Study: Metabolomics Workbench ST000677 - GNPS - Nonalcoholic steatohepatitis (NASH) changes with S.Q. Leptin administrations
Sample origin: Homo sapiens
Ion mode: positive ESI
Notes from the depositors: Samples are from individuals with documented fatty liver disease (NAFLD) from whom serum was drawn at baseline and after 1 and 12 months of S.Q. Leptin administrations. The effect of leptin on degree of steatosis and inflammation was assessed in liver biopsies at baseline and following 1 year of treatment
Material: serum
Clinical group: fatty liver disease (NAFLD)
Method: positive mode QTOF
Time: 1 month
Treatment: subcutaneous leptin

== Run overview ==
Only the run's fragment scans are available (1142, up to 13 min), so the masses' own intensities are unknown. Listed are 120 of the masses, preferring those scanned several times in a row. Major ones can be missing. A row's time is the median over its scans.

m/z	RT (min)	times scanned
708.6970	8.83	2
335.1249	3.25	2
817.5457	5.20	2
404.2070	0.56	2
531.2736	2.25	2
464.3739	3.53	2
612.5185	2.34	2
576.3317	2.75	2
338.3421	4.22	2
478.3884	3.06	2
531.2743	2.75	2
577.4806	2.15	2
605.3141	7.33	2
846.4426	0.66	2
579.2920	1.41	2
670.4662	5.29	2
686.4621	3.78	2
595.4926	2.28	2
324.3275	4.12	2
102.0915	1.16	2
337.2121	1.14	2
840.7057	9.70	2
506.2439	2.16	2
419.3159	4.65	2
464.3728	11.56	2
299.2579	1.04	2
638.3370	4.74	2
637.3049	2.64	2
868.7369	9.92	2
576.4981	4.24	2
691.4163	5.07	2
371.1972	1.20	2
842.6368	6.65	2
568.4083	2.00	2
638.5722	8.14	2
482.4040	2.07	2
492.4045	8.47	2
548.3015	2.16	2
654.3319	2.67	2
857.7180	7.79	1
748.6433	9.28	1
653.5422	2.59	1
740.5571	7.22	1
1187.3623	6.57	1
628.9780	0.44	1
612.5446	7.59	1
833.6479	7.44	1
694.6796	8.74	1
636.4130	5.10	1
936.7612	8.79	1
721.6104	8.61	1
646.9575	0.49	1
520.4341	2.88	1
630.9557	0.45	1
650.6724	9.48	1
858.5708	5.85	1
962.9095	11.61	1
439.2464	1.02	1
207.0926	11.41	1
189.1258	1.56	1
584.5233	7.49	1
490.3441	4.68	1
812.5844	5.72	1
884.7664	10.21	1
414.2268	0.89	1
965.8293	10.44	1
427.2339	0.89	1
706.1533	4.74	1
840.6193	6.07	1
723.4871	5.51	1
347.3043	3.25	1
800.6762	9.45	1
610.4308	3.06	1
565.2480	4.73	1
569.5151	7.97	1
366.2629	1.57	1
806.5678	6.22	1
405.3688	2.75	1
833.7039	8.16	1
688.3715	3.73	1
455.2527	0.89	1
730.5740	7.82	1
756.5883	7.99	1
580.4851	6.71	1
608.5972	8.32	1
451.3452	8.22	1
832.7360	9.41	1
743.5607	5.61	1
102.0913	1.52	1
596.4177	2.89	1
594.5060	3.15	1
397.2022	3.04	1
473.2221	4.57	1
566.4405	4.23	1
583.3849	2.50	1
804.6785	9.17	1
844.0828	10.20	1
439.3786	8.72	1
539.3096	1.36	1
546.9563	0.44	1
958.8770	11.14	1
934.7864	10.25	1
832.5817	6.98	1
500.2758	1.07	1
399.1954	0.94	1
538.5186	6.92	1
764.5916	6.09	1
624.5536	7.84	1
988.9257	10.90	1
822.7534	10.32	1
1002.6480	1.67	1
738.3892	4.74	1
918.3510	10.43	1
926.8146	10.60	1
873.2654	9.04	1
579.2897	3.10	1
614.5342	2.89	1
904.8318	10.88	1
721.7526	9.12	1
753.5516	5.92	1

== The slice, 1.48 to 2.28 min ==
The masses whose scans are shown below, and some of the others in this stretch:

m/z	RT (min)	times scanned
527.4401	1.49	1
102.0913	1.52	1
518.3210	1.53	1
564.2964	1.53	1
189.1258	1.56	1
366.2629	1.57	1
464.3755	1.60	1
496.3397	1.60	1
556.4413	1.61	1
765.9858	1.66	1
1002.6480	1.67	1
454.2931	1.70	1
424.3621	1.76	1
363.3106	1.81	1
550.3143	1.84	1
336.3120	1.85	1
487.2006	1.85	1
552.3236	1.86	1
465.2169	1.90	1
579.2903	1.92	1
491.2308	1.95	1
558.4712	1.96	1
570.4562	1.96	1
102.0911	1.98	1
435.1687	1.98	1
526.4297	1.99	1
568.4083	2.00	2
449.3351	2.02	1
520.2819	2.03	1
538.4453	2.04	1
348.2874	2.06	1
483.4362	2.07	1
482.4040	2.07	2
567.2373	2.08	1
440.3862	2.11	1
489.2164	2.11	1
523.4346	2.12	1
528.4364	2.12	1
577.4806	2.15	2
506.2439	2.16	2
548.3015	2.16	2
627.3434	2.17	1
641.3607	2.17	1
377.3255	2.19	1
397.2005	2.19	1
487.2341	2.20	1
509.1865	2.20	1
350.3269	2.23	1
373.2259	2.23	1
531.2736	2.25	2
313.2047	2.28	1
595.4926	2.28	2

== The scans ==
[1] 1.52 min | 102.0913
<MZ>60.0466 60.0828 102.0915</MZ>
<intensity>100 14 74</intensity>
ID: Best ion formula, uncertain: C5H12NO+.

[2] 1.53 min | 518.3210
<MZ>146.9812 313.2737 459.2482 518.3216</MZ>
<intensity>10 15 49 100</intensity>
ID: Tentatively the lipid LPC 16:0 (C24H50NO7P, [M+Na]+). Confidence 0.64.
Fragment ions: 146.9812: C2H5NaO4P+; 313.2737: C19H37O3+; 459.2482: C21H41NaO7P+ (loss of C3H9N); 518.3216: C24H50NNaO7P+ (precursor)

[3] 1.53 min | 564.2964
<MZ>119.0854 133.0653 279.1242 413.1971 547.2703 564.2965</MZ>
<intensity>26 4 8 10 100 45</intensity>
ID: Best ion formula, uncertain: C33H42NO7+. Confidence 0.57.
Fragment ions: 119.0854: C9H11+; 133.0653: C9H9O+; 279.1242: C15H19O5+; 413.1971: C24H29O6+; 547.2703: C33H39O7+ (loss of NH3); 564.2965: C33H42NO7+ (precursor)

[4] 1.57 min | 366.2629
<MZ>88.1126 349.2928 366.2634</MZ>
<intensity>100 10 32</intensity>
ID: Best ion formula, uncertain: C21H36NO4+. Confidence 0.85.
Fragment ions: 88.1126: C5H14N+; 366.2634: C21H36NO4+ (precursor)

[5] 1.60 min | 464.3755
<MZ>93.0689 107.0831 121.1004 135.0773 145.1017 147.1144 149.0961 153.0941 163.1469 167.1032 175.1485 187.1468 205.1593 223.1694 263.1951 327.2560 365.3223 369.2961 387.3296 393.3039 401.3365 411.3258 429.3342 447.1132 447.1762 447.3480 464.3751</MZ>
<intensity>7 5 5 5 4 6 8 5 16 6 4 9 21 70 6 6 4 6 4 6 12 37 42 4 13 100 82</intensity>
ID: C28H50NO4+; most likely C28H46O4 as [M+NH4]+. No structure assigned. Confidence 0.76.
Fragment ions: 93.0689: C7H9+; 121.1004: C9H13+; 145.1017: C11H13+; 149.0961: C10H13O+; 175.1485: C13H19+; 205.1593: C14H21O+; 223.1694: C14H23O2+; 365.3223: C27H41+; 411.3258: C28H43O2+ (loss of 2 H2O + NH3); 429.3342: C28H45O3+ (loss of H2O + NH3); 447.3480: C28H47O4+ (loss of NH3); 464.3751: C28H50NO4+ (precursor)

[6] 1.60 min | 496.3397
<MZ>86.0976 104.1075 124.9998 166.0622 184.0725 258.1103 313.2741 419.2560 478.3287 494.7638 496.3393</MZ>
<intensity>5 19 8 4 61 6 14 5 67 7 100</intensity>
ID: Comes out with scan 2, and the two masses fit one molecule, C24H50NO7P, as [M+Na]+ there and [M+H]+ here. [M+H]+ of LPC 16:0, C24H50NO7P (rule-based lipid annotation).
Fragment ions: 104.1075: C5H14NO+; 124.9998: C2H6O4P+; 166.0622: C5H13NO3P+; 184.0725: C5H15NO4P+; 258.1103: C8H21NO6P+; 313.2741: C19H37O3+; 419.2560: C21H40O6P+; 478.3287: C24H49NO6P+ (loss of H2O); 496.3393: C24H51NO7P+ (precursor)

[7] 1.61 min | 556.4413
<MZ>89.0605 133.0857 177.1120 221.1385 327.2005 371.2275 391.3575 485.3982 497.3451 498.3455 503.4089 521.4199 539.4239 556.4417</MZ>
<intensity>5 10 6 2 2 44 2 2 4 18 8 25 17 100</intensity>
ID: Tentatively Octaethylene glycol monododecyl ether, CCCCCCCCCCCCOCCOCCOCCOCCOCCOCCOCCOCCO or a related isomer (C28H58O9, [M+NH4]+).

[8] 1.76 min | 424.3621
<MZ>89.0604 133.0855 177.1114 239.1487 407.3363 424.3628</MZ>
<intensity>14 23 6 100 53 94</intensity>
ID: [M+NH4]+ of C22H46O6; probably Laureth-5, CCCCCCCCCCCCOCCOCCOCCOCCOCCO or a near isomer. Confidence 0.78. Class: Organooxygen compounds.
Fragment ions: 239.1487: C10H23O6+; 407.3363: C22H47O6+ (loss of NH3); 424.3628: C22H50NO6+ (precursor)

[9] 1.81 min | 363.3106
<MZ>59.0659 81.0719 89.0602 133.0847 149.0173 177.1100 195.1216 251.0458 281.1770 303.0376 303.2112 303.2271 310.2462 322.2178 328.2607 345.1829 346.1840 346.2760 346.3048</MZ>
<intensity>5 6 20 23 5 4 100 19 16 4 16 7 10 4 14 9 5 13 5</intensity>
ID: Tentatively 3,6,9,12-Tetraoxatetracosan-1-ol, CCCCCCCCCCCCOCCOCCOCCOCCO or a related isomer (C20H42O5, [M+H]+). Confidence 0.52. Class: Organooxygen compounds. A better scan would help confirm this.
Fragment ions: 195.1216: C8H19O5+

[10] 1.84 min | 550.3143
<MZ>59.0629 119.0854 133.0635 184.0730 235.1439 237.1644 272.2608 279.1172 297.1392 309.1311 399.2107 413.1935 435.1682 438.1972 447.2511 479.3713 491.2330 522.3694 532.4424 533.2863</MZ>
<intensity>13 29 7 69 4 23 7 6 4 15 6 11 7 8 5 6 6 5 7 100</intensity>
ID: Mass differences fit NH3 to 533.2863. Fragments with one fitting formula: 119.0854 C9H11+. Ranked ion formulas (unconfirmed): C25H48N3O8S+, score 0.15. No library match.

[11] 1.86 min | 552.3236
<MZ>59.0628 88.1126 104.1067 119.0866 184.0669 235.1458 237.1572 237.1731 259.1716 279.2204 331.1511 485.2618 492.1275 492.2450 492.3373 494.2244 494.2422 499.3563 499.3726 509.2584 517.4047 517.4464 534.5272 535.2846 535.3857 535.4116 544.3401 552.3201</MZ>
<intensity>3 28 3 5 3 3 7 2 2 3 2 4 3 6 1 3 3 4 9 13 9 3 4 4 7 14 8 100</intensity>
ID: Fragments with one fitting formula: 104.1067 C5H14NO+, 88.1126 C5H14N+. Formula: undetermined. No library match.

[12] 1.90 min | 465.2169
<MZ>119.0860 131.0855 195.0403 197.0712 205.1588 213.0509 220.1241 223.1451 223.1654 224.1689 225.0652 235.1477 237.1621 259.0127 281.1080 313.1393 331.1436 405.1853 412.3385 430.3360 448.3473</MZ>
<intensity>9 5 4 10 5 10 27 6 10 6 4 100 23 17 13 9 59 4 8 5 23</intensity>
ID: Fragments with one fitting formula: 131.0855 C10H11+, 119.0860 C9H11+. Formula: undetermined. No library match.

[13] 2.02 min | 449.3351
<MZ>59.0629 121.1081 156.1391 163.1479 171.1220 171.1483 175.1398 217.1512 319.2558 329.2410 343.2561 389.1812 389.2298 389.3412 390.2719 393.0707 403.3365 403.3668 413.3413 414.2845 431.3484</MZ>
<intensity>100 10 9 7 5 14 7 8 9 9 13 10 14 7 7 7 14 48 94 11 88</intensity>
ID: Fragments with one fitting formula: 163.1479 C12H19+, 156.1391 C9H18NO+. Formula: undetermined. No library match.

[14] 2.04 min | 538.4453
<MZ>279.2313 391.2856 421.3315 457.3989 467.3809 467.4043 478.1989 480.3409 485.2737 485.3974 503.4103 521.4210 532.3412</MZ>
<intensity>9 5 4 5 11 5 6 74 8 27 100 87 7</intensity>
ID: C32H60NO5+; most likely C32H56O5 as [M+NH4]+. No structure assigned. A better scan would help confirm this. Confidence 0.89.
Fragment ions: 279.2313: C18H31O2+; 421.3315: C26H45O4+; 485.3974: C32H53O3+ (loss of 2 H2O + NH3); 503.4103: C32H55O4+ (loss of H2O + NH3); 521.4210: C32H57O5+ (loss of NH3)

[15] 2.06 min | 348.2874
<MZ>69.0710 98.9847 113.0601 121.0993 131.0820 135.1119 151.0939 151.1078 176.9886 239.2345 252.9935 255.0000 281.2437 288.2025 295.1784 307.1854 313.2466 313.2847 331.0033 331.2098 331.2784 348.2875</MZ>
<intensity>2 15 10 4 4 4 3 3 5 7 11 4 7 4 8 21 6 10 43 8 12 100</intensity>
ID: Best ion formula, uncertain: C22H38NO2+. A better scan would help confirm this.

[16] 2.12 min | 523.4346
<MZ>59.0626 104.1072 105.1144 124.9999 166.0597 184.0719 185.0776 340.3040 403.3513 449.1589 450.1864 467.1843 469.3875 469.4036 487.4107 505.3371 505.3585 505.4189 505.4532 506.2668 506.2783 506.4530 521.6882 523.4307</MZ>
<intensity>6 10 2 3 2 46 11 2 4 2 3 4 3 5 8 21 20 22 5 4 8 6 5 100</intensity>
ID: Mass differences fit 3 H2O to 469.4036. Fragments with one fitting formula: 105.1144 C3H13N4+, 104.1072 C5H14NO+. Commonly read as 104.1072 (choline), though other structures fit. Formula: undetermined. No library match.

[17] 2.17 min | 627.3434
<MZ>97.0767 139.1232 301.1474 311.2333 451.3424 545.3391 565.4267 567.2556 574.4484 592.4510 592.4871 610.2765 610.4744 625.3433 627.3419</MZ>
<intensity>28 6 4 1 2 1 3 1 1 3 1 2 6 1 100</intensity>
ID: Fragments with one fitting formula: 139.1232 C8H15N2+, 97.0767 C5H9N2+. Formula: undetermined. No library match.

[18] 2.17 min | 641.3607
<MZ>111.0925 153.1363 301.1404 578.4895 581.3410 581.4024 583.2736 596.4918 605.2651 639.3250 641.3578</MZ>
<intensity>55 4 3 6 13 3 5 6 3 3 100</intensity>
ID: Mass differences fit C2H4O2 to 581.3410. Fragments with one fitting formula: 111.0925 C6H11N2+. Formula: undetermined. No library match.

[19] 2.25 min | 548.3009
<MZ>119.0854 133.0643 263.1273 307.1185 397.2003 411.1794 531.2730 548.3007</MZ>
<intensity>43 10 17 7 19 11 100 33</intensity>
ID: C33H42NO6+; most likely C33H38O6 as [M+NH4]+. No structure assigned. Confidence 0.90.
Fragment ions: 119.0854: C9H11+; 133.0643: C9H9O+; 263.1273: C15H19O4+; 307.1185: C16H19O6+; 397.2003: C24H29O5+; 411.1794: C24H27O6+; 531.2730: C33H39O6+ (loss of NH3); 548.3007: C33H42NO6+ (precursor)

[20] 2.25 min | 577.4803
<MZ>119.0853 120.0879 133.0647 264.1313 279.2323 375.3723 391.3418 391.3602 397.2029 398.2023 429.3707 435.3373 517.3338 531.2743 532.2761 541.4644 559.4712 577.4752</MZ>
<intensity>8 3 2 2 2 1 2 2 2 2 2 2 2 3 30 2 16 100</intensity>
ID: Mass differences fit H2O to 559.4712. Fragments with one fitting formula: 119.0853 C9H11+. Formula: undetermined. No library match.

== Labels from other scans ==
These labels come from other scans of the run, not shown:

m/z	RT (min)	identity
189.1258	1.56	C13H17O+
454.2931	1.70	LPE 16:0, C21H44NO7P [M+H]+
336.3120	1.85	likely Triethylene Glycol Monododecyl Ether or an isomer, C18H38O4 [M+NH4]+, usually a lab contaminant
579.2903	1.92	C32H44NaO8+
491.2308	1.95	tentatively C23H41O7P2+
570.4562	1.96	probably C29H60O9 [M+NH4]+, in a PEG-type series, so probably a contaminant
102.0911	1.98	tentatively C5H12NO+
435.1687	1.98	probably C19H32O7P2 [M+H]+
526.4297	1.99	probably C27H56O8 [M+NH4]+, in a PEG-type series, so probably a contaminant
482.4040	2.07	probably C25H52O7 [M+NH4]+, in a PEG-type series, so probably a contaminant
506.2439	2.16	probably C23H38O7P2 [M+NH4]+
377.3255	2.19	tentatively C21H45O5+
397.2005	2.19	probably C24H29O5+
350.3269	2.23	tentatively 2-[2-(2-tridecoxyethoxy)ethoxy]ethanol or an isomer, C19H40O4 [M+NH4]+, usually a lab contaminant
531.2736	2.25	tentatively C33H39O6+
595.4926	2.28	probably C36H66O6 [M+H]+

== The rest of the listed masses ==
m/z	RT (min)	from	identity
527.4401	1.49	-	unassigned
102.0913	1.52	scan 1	tentatively C5H12NO+
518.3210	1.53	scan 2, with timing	probably [M+Na]+ of the molecule that gives 496.3397 (LPC 16:0)
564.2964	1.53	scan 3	tentatively C33H42NO7+
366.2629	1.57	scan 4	tentatively C21H36NO4+
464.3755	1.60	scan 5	probably C28H46O4 [M+NH4]+
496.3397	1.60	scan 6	LPC 16:0, C24H50NO7P [M+H]+
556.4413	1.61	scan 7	tentatively Octaethylene glycol monododecyl ether or an isomer, C28H58O9 [M+NH4]+, usually a lab contaminant
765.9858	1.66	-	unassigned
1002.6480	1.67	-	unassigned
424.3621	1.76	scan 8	likely Laureth-5 or an isomer, C22H46O6 [M+NH4]+, usually a lab contaminant
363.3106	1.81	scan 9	tentatively 3,6,9,12-Tetraoxatetracosan-1-ol or an isomer, C20H42O5 [M+H]+, usually a lab contaminant
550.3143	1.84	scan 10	unassigned
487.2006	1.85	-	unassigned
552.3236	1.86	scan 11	unassigned
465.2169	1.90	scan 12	unassigned
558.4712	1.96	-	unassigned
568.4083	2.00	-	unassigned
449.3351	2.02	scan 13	unassigned
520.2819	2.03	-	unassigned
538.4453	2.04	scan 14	probably C32H56O5 [M+NH4]+
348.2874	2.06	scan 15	tentatively C22H38NO2+
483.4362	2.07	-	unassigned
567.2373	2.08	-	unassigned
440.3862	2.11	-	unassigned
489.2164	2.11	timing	probably [M+H]+ of the molecule that gives 506.2439 (C23H38O7P2)
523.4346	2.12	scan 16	unassigned
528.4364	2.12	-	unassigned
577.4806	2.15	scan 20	unassigned
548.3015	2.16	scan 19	probably C33H38O6 [M+NH4]+
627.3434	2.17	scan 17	unassigned
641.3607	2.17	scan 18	unassigned
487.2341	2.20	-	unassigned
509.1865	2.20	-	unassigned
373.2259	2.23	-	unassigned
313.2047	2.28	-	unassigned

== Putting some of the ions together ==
- At 1.60 min, 2 masses probably come from one molecule, LPC 16:0 (C24H50NO7P): 496.3397 [M+H]+ and 518.3210 [M+Na]+.
- At 2.16 min, 2 masses probably come from one molecule, C23H38O7P2: 506.2439 [M+NH4]+ and 489.2164 [M+H]+.